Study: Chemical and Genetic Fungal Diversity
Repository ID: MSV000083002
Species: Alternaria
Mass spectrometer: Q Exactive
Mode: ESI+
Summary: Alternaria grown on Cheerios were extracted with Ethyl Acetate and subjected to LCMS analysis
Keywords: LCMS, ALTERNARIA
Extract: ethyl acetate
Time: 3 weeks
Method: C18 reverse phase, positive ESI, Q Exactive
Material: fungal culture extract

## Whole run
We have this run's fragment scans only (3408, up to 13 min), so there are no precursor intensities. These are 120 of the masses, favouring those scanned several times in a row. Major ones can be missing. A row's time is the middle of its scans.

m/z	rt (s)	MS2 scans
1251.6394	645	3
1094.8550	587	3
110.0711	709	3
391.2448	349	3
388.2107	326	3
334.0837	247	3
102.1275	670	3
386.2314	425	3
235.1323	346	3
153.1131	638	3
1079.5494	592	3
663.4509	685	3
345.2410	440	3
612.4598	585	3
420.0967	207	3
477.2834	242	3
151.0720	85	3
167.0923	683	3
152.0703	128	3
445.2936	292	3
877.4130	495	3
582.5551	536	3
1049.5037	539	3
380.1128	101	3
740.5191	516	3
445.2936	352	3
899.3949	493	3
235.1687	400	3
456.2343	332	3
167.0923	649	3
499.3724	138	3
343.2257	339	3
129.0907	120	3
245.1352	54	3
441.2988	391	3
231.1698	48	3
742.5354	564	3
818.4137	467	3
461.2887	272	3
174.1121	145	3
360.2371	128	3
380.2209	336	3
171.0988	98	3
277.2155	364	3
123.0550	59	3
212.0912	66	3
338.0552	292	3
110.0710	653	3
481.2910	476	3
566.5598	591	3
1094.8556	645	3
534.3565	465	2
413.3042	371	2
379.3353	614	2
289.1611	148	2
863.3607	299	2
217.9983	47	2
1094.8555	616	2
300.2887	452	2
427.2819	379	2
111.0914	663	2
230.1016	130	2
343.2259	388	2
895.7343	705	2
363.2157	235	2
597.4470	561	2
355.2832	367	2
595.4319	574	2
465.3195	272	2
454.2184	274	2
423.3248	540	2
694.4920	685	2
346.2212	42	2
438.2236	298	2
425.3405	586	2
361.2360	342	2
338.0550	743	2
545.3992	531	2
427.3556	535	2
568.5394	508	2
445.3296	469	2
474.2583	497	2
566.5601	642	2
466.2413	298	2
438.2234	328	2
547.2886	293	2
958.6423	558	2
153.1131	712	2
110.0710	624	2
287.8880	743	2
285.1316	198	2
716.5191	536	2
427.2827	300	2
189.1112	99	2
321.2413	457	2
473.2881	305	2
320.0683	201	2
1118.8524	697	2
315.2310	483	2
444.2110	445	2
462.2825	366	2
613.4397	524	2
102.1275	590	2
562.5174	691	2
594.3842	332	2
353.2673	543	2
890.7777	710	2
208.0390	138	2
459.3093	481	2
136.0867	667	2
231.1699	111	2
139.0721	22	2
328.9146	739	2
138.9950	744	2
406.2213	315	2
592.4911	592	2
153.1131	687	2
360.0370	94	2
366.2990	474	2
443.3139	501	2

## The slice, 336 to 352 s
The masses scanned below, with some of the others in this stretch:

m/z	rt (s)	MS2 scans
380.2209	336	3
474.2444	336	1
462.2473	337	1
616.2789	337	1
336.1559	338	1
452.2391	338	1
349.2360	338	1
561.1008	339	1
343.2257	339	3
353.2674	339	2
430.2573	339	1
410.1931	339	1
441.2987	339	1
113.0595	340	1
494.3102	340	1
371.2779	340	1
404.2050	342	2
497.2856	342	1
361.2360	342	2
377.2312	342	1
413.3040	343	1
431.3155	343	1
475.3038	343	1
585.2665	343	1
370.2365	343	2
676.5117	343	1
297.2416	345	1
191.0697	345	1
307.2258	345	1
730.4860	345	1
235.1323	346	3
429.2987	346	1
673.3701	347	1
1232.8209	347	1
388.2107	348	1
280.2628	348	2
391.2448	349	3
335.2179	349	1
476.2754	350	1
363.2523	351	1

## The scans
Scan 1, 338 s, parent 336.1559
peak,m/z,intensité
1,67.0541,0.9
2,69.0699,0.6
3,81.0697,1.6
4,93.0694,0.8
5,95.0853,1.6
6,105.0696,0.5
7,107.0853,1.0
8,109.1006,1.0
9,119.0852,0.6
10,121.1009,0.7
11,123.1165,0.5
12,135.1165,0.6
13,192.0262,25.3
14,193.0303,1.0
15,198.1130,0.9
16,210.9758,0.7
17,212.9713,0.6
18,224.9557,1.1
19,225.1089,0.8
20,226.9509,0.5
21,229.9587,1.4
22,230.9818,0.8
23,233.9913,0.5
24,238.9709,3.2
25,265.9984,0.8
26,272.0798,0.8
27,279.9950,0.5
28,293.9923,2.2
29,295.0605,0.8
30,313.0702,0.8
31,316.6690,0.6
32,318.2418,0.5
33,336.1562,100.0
Small ions: 95.0853 C7H11+, 81.0697 C6H9+.

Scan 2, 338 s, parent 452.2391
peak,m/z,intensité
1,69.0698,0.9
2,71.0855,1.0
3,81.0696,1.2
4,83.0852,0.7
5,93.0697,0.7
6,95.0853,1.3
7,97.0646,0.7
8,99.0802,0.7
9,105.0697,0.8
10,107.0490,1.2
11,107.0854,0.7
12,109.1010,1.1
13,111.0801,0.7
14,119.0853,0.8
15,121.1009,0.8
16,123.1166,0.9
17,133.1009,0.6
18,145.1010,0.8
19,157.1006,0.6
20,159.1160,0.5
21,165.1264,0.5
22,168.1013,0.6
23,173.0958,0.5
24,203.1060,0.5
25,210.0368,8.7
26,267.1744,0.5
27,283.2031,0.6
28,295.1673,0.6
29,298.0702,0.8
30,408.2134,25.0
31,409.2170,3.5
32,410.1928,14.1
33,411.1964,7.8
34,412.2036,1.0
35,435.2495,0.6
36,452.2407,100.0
Tentative formulas, best first: C20H39NO8P+, score 0.15. Precursor loses C3H6 to 410.1928. Small ions: 95.0853 C7H11+.

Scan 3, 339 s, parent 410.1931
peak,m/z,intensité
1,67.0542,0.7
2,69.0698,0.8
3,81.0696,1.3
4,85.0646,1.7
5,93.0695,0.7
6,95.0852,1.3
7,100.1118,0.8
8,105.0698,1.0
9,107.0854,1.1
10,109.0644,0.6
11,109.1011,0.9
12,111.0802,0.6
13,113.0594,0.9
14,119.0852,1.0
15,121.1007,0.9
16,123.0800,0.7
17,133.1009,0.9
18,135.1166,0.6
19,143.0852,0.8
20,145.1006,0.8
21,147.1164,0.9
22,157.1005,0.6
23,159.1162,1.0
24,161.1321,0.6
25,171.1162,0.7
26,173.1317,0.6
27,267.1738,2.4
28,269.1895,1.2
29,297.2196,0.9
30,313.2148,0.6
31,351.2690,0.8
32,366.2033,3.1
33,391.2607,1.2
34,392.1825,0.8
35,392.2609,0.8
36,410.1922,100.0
Best ion formula, uncertain: C22H29NNaO5+. This ion alone may not settle the call. Confidence 0.87.
Fragment ions: m/z 67.0542 C5H7+ | m/z 69.0698 C5H9+ | m/z 81.0696 C6H9+ | m/z 85.0646 C5H9O+ | m/z 93.0695 C7H9+ | m/z 95.0852 C7H11+ | m/z 100.1118 C6H14N+ | m/z 105.0698 C8H9+ | m/z 107.0854 C8H11+ | m/z 109.0644 C7H9O+ | m/z 109.1011 C8H13+ | m/z 111.0802 C7H11O+ | m/z 113.0594 C6H9O2+ | m/z 119.0852 C9H11+ | m/z 121.1007 C9H13+ | m/z 123.0800 C8H11O+ | m/z 133.1009 C10H13+ | m/z 135.1166 C10H15+ | m/z 143.0852 C11H11+ | m/z 145.1006 C11H13+ | m/z 147.1164 C11H15+ | m/z 157.1005 C12H13+ | m/z 159.1162 C12H15+ | m/z 161.1321 C12H17+ | m/z 171.1162 C13H15+ | m/z 173.1317 C13H17+ | m/z 267.1738 C19H23O+ | m/z 269.1895 C19H25O+ | m/z 297.2196 C21H29O+ | m/z 313.2148 C21H29O2+ | m/z 366.2033 C21H29NNaO3+ | m/z 392.1825 C22H27NNaO4+ | m/z 410.1922 C22H29NNaO5+ (precursor)

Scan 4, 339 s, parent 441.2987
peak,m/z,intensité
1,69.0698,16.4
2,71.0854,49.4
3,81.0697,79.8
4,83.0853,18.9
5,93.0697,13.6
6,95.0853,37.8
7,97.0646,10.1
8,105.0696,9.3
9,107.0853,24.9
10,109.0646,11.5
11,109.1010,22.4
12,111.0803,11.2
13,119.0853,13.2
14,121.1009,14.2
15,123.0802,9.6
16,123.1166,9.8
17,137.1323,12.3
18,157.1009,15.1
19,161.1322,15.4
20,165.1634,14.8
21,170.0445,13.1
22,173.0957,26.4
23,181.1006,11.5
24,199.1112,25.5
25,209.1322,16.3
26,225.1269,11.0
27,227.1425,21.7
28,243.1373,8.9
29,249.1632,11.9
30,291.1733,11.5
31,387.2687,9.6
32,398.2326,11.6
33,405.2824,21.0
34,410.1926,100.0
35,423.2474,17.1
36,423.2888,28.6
Precursor loses H2O to 423.2888. Small ions: 170.0445 C7H8NO4+, 165.1634 C12H21+, 161.1322 C12H17+, 157.1009 C12H13+, 137.1323 C10H17+, 123.1166 C9H15+, 123.0802 C8H11O+, 121.1009 C9H13+, 119.0853 C9H11+, 111.0803 C7H11O+, 109.1010 C8H13+, 109.0646 C7H9O+, 107.0853 C8H11+, 105.0696 C8H9+, 97.0646 C6H9O+, 95.0853 C7H11+, 93.0697 C7H9+, 83.0853 C6H11+, 81.0697 C6H9+, 71.0854 C5H11+, 69.0698 C5H9+.

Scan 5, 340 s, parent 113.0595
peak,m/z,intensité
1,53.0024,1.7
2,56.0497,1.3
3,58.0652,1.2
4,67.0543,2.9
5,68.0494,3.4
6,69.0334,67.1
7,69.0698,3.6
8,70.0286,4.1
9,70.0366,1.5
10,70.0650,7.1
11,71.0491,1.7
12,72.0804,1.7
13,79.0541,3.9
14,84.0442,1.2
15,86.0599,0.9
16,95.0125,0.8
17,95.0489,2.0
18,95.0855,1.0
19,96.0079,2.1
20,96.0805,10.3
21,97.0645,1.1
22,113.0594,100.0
Small ions: 79.0541 C6H7+, 70.0286 C3H4NO+, 69.0698 C5H9+, 69.0334 C4H5O+, 68.0494 C4H6N+.

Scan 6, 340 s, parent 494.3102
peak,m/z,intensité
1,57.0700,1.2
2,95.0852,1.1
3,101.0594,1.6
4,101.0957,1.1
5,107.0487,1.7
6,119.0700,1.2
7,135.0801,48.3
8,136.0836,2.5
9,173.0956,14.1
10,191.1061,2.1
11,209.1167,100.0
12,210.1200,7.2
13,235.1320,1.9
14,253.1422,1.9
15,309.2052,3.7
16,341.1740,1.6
[M+NH4]+ of C27H40O7, probably CCCCOCCOCC(O)COc1ccc(C(C)(C)c2ccc(OCC(O)CO)cc2)cc1. Confidence 0.78.
Ranked candidates for C27H40O7 [M+NH4]+: CCCCOCCOCC(O)COc1ccc(C(C)(C)c2ccc(OCC(O)CO)cc2)cc1 78% | something else 22%
Fragment ions: m/z 135.0801 C9H11O+ | m/z 173.0956 C12H13O+ | m/z 209.1167 C12H17O3+ (*C(C)(C)c1ccc(OCC(O)CO)cc1)

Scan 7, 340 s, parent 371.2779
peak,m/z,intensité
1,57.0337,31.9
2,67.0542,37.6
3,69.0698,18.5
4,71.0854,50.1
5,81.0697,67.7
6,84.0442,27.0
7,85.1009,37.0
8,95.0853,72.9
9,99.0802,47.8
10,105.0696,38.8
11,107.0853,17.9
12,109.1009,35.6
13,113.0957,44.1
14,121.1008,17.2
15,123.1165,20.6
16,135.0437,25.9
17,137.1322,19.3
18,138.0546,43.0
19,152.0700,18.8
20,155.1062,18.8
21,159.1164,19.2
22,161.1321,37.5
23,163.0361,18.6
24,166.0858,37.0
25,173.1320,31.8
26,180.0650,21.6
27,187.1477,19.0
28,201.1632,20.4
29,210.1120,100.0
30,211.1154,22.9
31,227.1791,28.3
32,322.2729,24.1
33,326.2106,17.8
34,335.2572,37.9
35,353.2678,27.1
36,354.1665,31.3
Ion C21H39O5+, likely [M+H]+ of C21H38O5; structure open. Confidence 0.74.
Fragment ions: m/z 57.0337 C3H5O+ | m/z 67.0542 C5H7+ | m/z 69.0698 C5H9+ | m/z 71.0854 C5H11+ | m/z 81.0697 C6H9+ | m/z 85.1009 C6H13+ | m/z 95.0853 C7H11+ | m/z 99.0802 C6H11O+ | m/z 105.0696 C8H9+ | m/z 107.0853 C8H11+ | m/z 109.1009 C8H13+ | m/z 113.0957 C7H13O+ | m/z 121.1008 C9H13+ | m/z 123.1165 C9H15+ | m/z 135.0437 C8H7O2+ | m/z 137.1322 C10H17+ | m/z 155.1062 C9H15O2+ | m/z 159.1164 C12H15+ | m/z 161.1321 C12H17+ | m/z 173.1320 C13H17+ | m/z 187.1477 C14H19+ | m/z 201.1632 C15H21+ | m/z 335.2572 C21H35O3+ | m/z 353.2678 C21H37O4+

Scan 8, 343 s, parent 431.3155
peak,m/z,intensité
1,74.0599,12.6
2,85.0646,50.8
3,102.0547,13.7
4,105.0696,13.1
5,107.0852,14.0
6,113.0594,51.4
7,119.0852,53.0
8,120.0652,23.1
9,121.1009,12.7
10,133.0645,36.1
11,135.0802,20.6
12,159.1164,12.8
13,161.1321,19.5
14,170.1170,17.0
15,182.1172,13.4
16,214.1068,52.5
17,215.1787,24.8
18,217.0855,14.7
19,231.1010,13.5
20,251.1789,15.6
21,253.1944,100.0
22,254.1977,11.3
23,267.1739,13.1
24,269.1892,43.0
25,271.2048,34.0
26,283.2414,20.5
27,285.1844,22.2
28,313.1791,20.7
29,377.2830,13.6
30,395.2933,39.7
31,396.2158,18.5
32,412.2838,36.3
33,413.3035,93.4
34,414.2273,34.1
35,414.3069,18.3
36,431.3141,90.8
Ion C27H43O4+, likely [M+H]+ of C27H42O4; structure open. Confidence 0.78.
Fragment ions: m/z 85.0646 C5H9O+ | m/z 105.0696 C8H9+ | m/z 107.0852 C8H11+ | m/z 113.0594 C6H9O2+ | m/z 119.0852 C9H11+ | m/z 121.1009 C9H13+ | m/z 133.0645 C9H9O+ | m/z 135.0802 C9H11O+ | m/z 159.1164 C12H15+ | m/z 161.1321 C12H17+ | m/z 215.1787 C16H23+ | m/z 217.0855 C13H13O3+ | m/z 231.1010 C14H15O3+ | m/z 253.1944 C19H25+ | m/z 269.1892 C19H25O+ | m/z 271.2048 C19H27O+ | m/z 283.2414 C21H31+ | m/z 285.1844 C19H25O2+ | m/z 377.2830 C27H37O+ | m/z 395.2933 C27H39O2+ | m/z 413.3035 C27H41O3+ | m/z 431.3141 C27H43O4+ (precursor)

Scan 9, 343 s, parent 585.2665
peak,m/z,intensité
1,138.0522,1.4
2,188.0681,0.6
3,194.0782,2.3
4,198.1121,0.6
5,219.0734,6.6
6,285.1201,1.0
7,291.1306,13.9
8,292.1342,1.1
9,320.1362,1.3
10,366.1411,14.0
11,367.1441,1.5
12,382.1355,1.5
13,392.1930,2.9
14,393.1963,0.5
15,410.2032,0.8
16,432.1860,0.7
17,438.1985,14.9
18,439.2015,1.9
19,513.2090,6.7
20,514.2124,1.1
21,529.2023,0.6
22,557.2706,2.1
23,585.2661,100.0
Ion C31H38N4NaO6+, likely [M+Na]+ of C31H38N4O6; structure open. Confidence 0.98.
Fragment ions: m/z 138.0522 C5H9NNaO2+ | m/z 188.0681 C9H11NNaO2+ | m/z 194.0782 C8H13NNaO3+ | m/z 198.1121 C10H16NO3+ | m/z 219.0734 C9H12N2NaO3+ | m/z 285.1201 C14H18N2NaO3+ | m/z 291.1306 C13H20N2NaO4+ | m/z 320.1362 C17H19N3NaO2+ | m/z 366.1411 C18H21N3NaO4+ | m/z 382.1355 C18H21N3NaO5+ | m/z 392.1930 C21H27N3NaO3+ | m/z 410.2032 C21H29N3NaO4+ | m/z 438.1985 C22H29N3NaO5+ | m/z 513.2090 C27H30N4NaO5+ | m/z 557.2706 C30H38N4NaO5+ | m/z 585.2661 C31H38N4NaO6+ (precursor)

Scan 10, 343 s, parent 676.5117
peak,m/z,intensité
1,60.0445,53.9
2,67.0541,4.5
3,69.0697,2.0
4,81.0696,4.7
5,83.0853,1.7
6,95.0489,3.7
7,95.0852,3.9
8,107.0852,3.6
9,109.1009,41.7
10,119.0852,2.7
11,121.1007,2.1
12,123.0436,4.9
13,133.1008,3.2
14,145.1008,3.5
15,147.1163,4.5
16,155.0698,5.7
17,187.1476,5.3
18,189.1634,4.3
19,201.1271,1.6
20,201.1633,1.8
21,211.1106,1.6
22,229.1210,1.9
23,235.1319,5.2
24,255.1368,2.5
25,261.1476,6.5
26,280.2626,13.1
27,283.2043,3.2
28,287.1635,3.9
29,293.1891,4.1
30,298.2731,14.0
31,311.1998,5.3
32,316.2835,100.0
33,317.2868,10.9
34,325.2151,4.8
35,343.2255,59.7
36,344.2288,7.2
Tentative formulas, best first: C40H70NO7+, score 0.63. If right, neutral C40H69NO7, [M+H]+. Assuming C40H70NO7+: assigned product ions: 343.2255 C22H31O3+, 325.2151 C22H29O2+, 316.2835 C18H38NO3+, 311.1998 C21H27O2+, 298.2731 C18H36NO2+, 293.1891 C21H25O+, 280.2626 C18H34NO+, 261.1476 C16H21O3+, 235.1319 C14H19O3+, 189.1634 C14H21+, 187.1476 C14H19+, 155.0698 C8H11O3+, 147.1163 C11H15+, 123.0436 C7H7O2+, 109.1009 C8H13+, 81.0696 C6H9+, 67.0541 C5H7+, 60.0445 C2H6NO+.

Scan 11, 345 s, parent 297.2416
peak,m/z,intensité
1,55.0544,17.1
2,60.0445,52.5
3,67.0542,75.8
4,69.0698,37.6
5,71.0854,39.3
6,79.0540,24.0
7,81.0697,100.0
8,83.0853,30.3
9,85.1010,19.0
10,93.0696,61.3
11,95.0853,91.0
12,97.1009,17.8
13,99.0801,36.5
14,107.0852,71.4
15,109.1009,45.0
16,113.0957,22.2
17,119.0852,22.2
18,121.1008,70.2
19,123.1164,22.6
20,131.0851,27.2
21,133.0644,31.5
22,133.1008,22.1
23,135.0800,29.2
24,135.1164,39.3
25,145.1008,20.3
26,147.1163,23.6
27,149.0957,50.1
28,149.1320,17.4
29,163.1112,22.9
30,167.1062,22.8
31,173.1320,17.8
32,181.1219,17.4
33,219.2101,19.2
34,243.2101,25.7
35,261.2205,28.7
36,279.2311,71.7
A weak lead: FA 18:1;O2, C18H34O4, [M+H-H2O]+. Confidence 0.53.
Fragment ions: m/z 55.0544 C4H7+ | m/z 67.0542 C5H7+ | m/z 69.0698 C5H9+ | m/z 71.0854 C5H11+ | m/z 79.0540 C6H7+ | m/z 81.0697 C6H9+ | m/z 83.0853 C6H11+ | m/z 85.1010 C6H13+ | m/z 93.0696 C7H9+ | m/z 95.0853 C7H11+ | m/z 97.1009 C7H13+ | m/z 99.0801 C6H11O+ | m/z 107.0852 C8H11+ | m/z 109.1009 C8H13+ | m/z 113.0957 C7H13O+ | m/z 119.0852 C9H11+ | m/z 121.1008 C9H13+ | m/z 123.1164 C9H15+ | m/z 131.0851 C10H11+ | m/z 133.0644 C9H9O+ | m/z 133.1008 C10H13+ | m/z 135.0800 C9H11O+ | m/z 135.1164 C10H15+ | m/z 145.1008 C11H13+ | m/z 147.1163 C11H15+ | m/z 149.0957 C10H13O+ | m/z 149.1320 C11H17+ | m/z 163.1112 C11H15O+ | m/z 167.1062 C10H15O2+ | m/z 181.1219 C11H17O2+ | m/z 219.2101 C16H27+ | m/z 243.2101 C18H27+ | m/z 261.2205 C18H29O+ | m/z 279.2311 C18H31O2+

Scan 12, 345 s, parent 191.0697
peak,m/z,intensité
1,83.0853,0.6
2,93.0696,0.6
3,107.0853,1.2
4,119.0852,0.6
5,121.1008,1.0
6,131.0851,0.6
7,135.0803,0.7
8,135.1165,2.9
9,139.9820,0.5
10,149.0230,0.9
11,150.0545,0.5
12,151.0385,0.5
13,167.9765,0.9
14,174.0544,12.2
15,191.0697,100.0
Composition C11H11O3+; not identified further. Possibly formed in the source.

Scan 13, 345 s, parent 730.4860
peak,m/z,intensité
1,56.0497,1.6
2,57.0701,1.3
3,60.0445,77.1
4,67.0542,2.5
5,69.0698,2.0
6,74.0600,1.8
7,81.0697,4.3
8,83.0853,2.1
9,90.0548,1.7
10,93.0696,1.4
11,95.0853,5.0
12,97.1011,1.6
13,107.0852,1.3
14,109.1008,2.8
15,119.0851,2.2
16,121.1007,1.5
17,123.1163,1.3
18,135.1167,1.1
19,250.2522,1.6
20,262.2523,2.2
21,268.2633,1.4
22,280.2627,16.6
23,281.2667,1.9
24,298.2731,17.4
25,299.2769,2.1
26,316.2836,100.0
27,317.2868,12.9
Tentative formulas, best first: C42H68NO9+, score 0.58. If right, neutral C42H67NO9, [M+H]+. Assuming C42H68NO9+: assigned ions: 316.2836 C18H38NO3+, 298.2731 C18H36NO2+, 280.2627 C18H34NO+, 95.0853 C7H11+, 81.0697 C6H9+, 60.0445 C2H6NO+.

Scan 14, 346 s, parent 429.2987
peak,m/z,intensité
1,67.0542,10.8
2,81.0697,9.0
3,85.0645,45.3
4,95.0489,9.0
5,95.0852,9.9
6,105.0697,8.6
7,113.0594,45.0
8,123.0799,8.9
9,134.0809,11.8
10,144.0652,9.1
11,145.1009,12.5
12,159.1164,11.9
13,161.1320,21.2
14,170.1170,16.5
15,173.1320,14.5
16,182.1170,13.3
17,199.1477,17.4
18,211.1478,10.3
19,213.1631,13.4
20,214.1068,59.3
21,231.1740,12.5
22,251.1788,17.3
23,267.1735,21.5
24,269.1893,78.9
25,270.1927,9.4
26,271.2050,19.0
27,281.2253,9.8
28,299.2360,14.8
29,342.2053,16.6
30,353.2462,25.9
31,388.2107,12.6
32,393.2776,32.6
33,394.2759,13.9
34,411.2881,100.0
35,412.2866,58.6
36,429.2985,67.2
Ion C27H41O4+, likely [M+H]+ of C27H40O4; structure open. Confidence 0.78. Likely class: Steroids and steroid derivatives.
Fragment ions: m/z 67.0542 C5H7+ | m/z 81.0697 C6H9+ | m/z 85.0645 C5H9O+ | m/z 95.0489 C6H7O+ | m/z 95.0852 C7H11+ | m/z 105.0697 C8H9+ | m/z 113.0594 C6H9O2+ | m/z 123.0799 C8H11O+ | m/z 145.1009 C11H13+ | m/z 159.1164 C12H15+ | m/z 161.1320 C12H17+ | m/z 173.1320 C13H17+ | m/z 199.1477 C15H19+ | m/z 211.1478 C16H19+ | m/z 213.1631 C16H21+ | m/z 231.1740 C16H23O+ | m/z 251.1788 C19H23+ | m/z 267.1735 C19H23O+ | m/z 269.1893 C19H25O+ | m/z 271.2050 C19H27O+ | m/z 281.2253 C21H29+ | m/z 299.2360 C21H31O+ | m/z 353.2462 C24H33O2+ | m/z 393.2776 C27H37O2+ | m/z 411.2881 C27H39O3+ | m/z 429.2985 C27H41O4+ (precursor)

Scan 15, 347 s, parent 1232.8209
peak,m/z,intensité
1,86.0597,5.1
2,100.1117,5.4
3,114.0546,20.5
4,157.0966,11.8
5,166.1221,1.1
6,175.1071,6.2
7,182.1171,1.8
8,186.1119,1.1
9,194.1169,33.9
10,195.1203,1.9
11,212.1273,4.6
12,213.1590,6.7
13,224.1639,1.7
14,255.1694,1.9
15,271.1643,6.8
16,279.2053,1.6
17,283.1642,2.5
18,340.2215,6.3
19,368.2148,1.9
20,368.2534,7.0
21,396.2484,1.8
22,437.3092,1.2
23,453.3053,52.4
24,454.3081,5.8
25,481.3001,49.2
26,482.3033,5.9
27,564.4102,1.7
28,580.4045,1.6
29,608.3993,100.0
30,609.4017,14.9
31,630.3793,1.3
Ion C62H110N11O14+, likely [2M+NH4]+ of C31H53N5O7; structure open. Confidence 0.92. Likely class: Peptidomimetics. This ion alone may not settle the call.
Fragment ions: m/z 86.0597 C4H8NO+ | m/z 100.1117 C6H14N+ | m/z 114.0546 C5H8NO2+ | m/z 157.0966 C7H13N2O2+ | m/z 175.1071 C7H15N2O3+ | m/z 194.1169 C11H16NO2+ | m/z 212.1273 C11H18NO3+ | m/z 213.1590 C11H21N2O2+ | m/z 271.1643 C13H23N2O4+ | m/z 340.2215 C17H30N3O4+ | m/z 368.2534 C19H34N3O4+

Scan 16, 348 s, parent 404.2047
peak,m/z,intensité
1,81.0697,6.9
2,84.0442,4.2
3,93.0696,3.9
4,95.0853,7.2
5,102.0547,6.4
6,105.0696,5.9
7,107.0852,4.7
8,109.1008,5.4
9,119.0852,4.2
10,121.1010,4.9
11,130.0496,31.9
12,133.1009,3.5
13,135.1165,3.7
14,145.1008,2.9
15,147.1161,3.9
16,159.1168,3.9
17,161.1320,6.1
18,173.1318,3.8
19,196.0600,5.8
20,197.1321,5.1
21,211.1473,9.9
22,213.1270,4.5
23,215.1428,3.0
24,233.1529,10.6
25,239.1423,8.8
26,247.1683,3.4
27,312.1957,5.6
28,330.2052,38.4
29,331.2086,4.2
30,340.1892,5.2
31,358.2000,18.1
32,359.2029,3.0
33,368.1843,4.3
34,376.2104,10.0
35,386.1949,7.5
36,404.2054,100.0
Ion C22H30NO6+, likely [M+H]+ of C22H29NO6; structure open. Confidence 0.79.
Fragment ions: m/z 81.0697 C6H9+ | m/z 84.0442 C4H6NO+ | m/z 93.0696 C7H9+ | m/z 95.0853 C7H11+ | m/z 102.0547 C4H8NO2+ | m/z 105.0696 C8H9+ | m/z 107.0852 C8H11+ | m/z 109.1008 C8H13+ | m/z 119.0852 C9H11+ | m/z 121.1010 C9H13+ | m/z 130.0496 C5H8NO3+ | m/z 133.1009 C10H13+ | m/z 135.1165 C10H15+ | m/z 145.1008 C11H13+ | m/z 147.1161 C11H15+ | m/z 159.1168 C12H15+ | m/z 161.1320 C12H17+ | m/z 173.1318 C13H17+ | m/z 196.0600 C9H10NO4+ | m/z 197.1321 C15H17+ | m/z 211.1473 C16H19+ | m/z 213.1270 C15H17O+ | m/z 215.1428 C15H19O+ | m/z 233.1529 C15H21O2+ | m/z 239.1423 C17H19O+ | m/z 247.1683 C16H23O2+ | m/z 312.1957 C20H26NO2+ | m/z 330.2052 C20H28NO3+ | m/z 340.1892 C21H26NO3+ | m/z 358.2000 C21H28NO4+ | m/z 368.1843 C22H26NO4+ | m/z 376.2104 C21H30NO5+ | m/z 386.1949 C22H28NO5+ | m/z 404.2054 C22H30NO6+ (precursor)

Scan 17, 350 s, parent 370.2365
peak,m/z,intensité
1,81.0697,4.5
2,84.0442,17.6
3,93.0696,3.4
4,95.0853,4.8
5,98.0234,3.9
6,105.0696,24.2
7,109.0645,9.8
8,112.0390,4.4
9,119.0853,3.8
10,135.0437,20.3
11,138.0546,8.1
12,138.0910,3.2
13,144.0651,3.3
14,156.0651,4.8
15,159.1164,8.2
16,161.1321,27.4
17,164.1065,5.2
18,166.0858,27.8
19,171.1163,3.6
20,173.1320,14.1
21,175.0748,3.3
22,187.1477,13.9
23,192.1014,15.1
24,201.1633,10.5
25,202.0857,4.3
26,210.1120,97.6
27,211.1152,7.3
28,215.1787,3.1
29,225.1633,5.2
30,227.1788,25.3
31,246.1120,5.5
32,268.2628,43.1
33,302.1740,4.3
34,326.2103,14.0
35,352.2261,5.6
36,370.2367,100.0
Ion C23H32NO3+, likely [M+H]+ of C23H31NO3; structure open. Confidence 0.80.
Fragment ions: m/z 81.0697 C6H9+ | m/z 84.0442 C4H6NO+ | m/z 95.0853 C7H11+ | m/z 105.0696 C8H9+ | m/z 109.0645 C7H9O+ | m/z 112.0390 C5H6NO2+ | m/z 135.0437 C8H7O2+ | m/z 138.0546 C7H8NO2+ | m/z 156.0651 C7H10NO3+ | m/z 159.1164 C12H15+ | m/z 161.1321 C12H17+ | m/z 164.1065 C10H14NO+ | m/z 166.0858 C9H12NO2+ | m/z 173.1320 C13H17+ | m/z 187.1477 C14H19+ | m/z 192.1014 C11H14NO2+ | m/z 201.1633 C15H21+ | m/z 202.0857 C12H12NO2+ | m/z 210.1120 C11H16NO3+ | m/z 225.1633 C17H21+ | m/z 227.1788 C17H23+ | m/z 246.1120 C14H16NO3+ | m/z 302.1740 C18H24NO3+ | m/z 326.2103 C21H28NO2+ | m/z 352.2261 C23H30NO2+ | m/z 370.2367 C23H32NO3+ (precursor)

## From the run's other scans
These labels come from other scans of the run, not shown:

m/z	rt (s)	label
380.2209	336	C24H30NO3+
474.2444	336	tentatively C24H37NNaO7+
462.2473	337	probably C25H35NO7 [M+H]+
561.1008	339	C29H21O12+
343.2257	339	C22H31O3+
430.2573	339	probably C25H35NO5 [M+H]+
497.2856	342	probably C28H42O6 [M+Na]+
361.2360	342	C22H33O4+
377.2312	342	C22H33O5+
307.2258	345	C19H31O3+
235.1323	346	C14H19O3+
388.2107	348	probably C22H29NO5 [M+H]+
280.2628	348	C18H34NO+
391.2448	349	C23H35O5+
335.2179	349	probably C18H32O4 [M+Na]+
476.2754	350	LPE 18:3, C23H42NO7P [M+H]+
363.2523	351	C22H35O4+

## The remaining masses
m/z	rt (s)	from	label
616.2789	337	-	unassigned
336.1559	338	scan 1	unassigned
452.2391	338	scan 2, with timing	probably [M+Na]+ of the molecule that gives 430.2573 (C25H35NO5)
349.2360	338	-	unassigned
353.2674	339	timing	probably [M+H-H2O]+ of the molecule that gives 371.2779 (C21H38O5)
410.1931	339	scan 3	tentatively C22H29NNaO5+
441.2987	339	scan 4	unassigned
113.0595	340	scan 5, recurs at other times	unassigned (perhaps background, or a peak's tail)
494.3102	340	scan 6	likely CCCCOCCOCC(O)COc1ccc(C(C)(C)c2ccc(OCC(O)CO)cc2)cc1, C27H40O7 [M+NH4]+, usually a lab contaminant
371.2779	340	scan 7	probably C21H38O5 [M+H]+
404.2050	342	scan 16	probably C22H29NO6 [M+H]+
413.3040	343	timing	probably [M+H-H2O]+ of the molecule that gives 431.3155 (C27H42O4)
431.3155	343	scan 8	probably C27H42O4 [M+H]+
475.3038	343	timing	probably [M+H]+ of the molecule that gives 497.2856 (C28H42O6)
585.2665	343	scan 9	probably C31H38N4O6 [M+Na]+
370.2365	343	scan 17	probably C23H31NO3 [M+H]+
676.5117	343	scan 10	unassigned
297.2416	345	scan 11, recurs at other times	tentatively FA 18:1;O2, C18H34O4 [M+H-H2O]+ (perhaps background, or a peak's tail)
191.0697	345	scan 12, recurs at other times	probably C11H11O3+ (perhaps background, or a peak's tail)
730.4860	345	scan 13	unassigned
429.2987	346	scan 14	probably C27H40O4 [M+H]+
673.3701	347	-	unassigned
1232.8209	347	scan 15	probably C31H53N5O7 [2M+NH4]+

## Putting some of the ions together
- At 339 s, 2 masses probably come from one molecule, C25H35NO5: 430.2573 [M+H]+ and 452.2391 [M+Na]+.
- At 340 s, 2 masses probably come from one molecule, C21H38O5: 371.2779 [M+H]+ and 353.2674 [M+H-H2O]+.
- At 342 s, 2 masses probably come from one molecule, C28H42O6: 497.2856 [M+Na]+ and 475.3038 [M+H]+.
- At 343 s, 2 masses probably come from one molecule, C27H42O4: 431.3155 [M+H]+ and 413.3040 [M+H-H2O]+.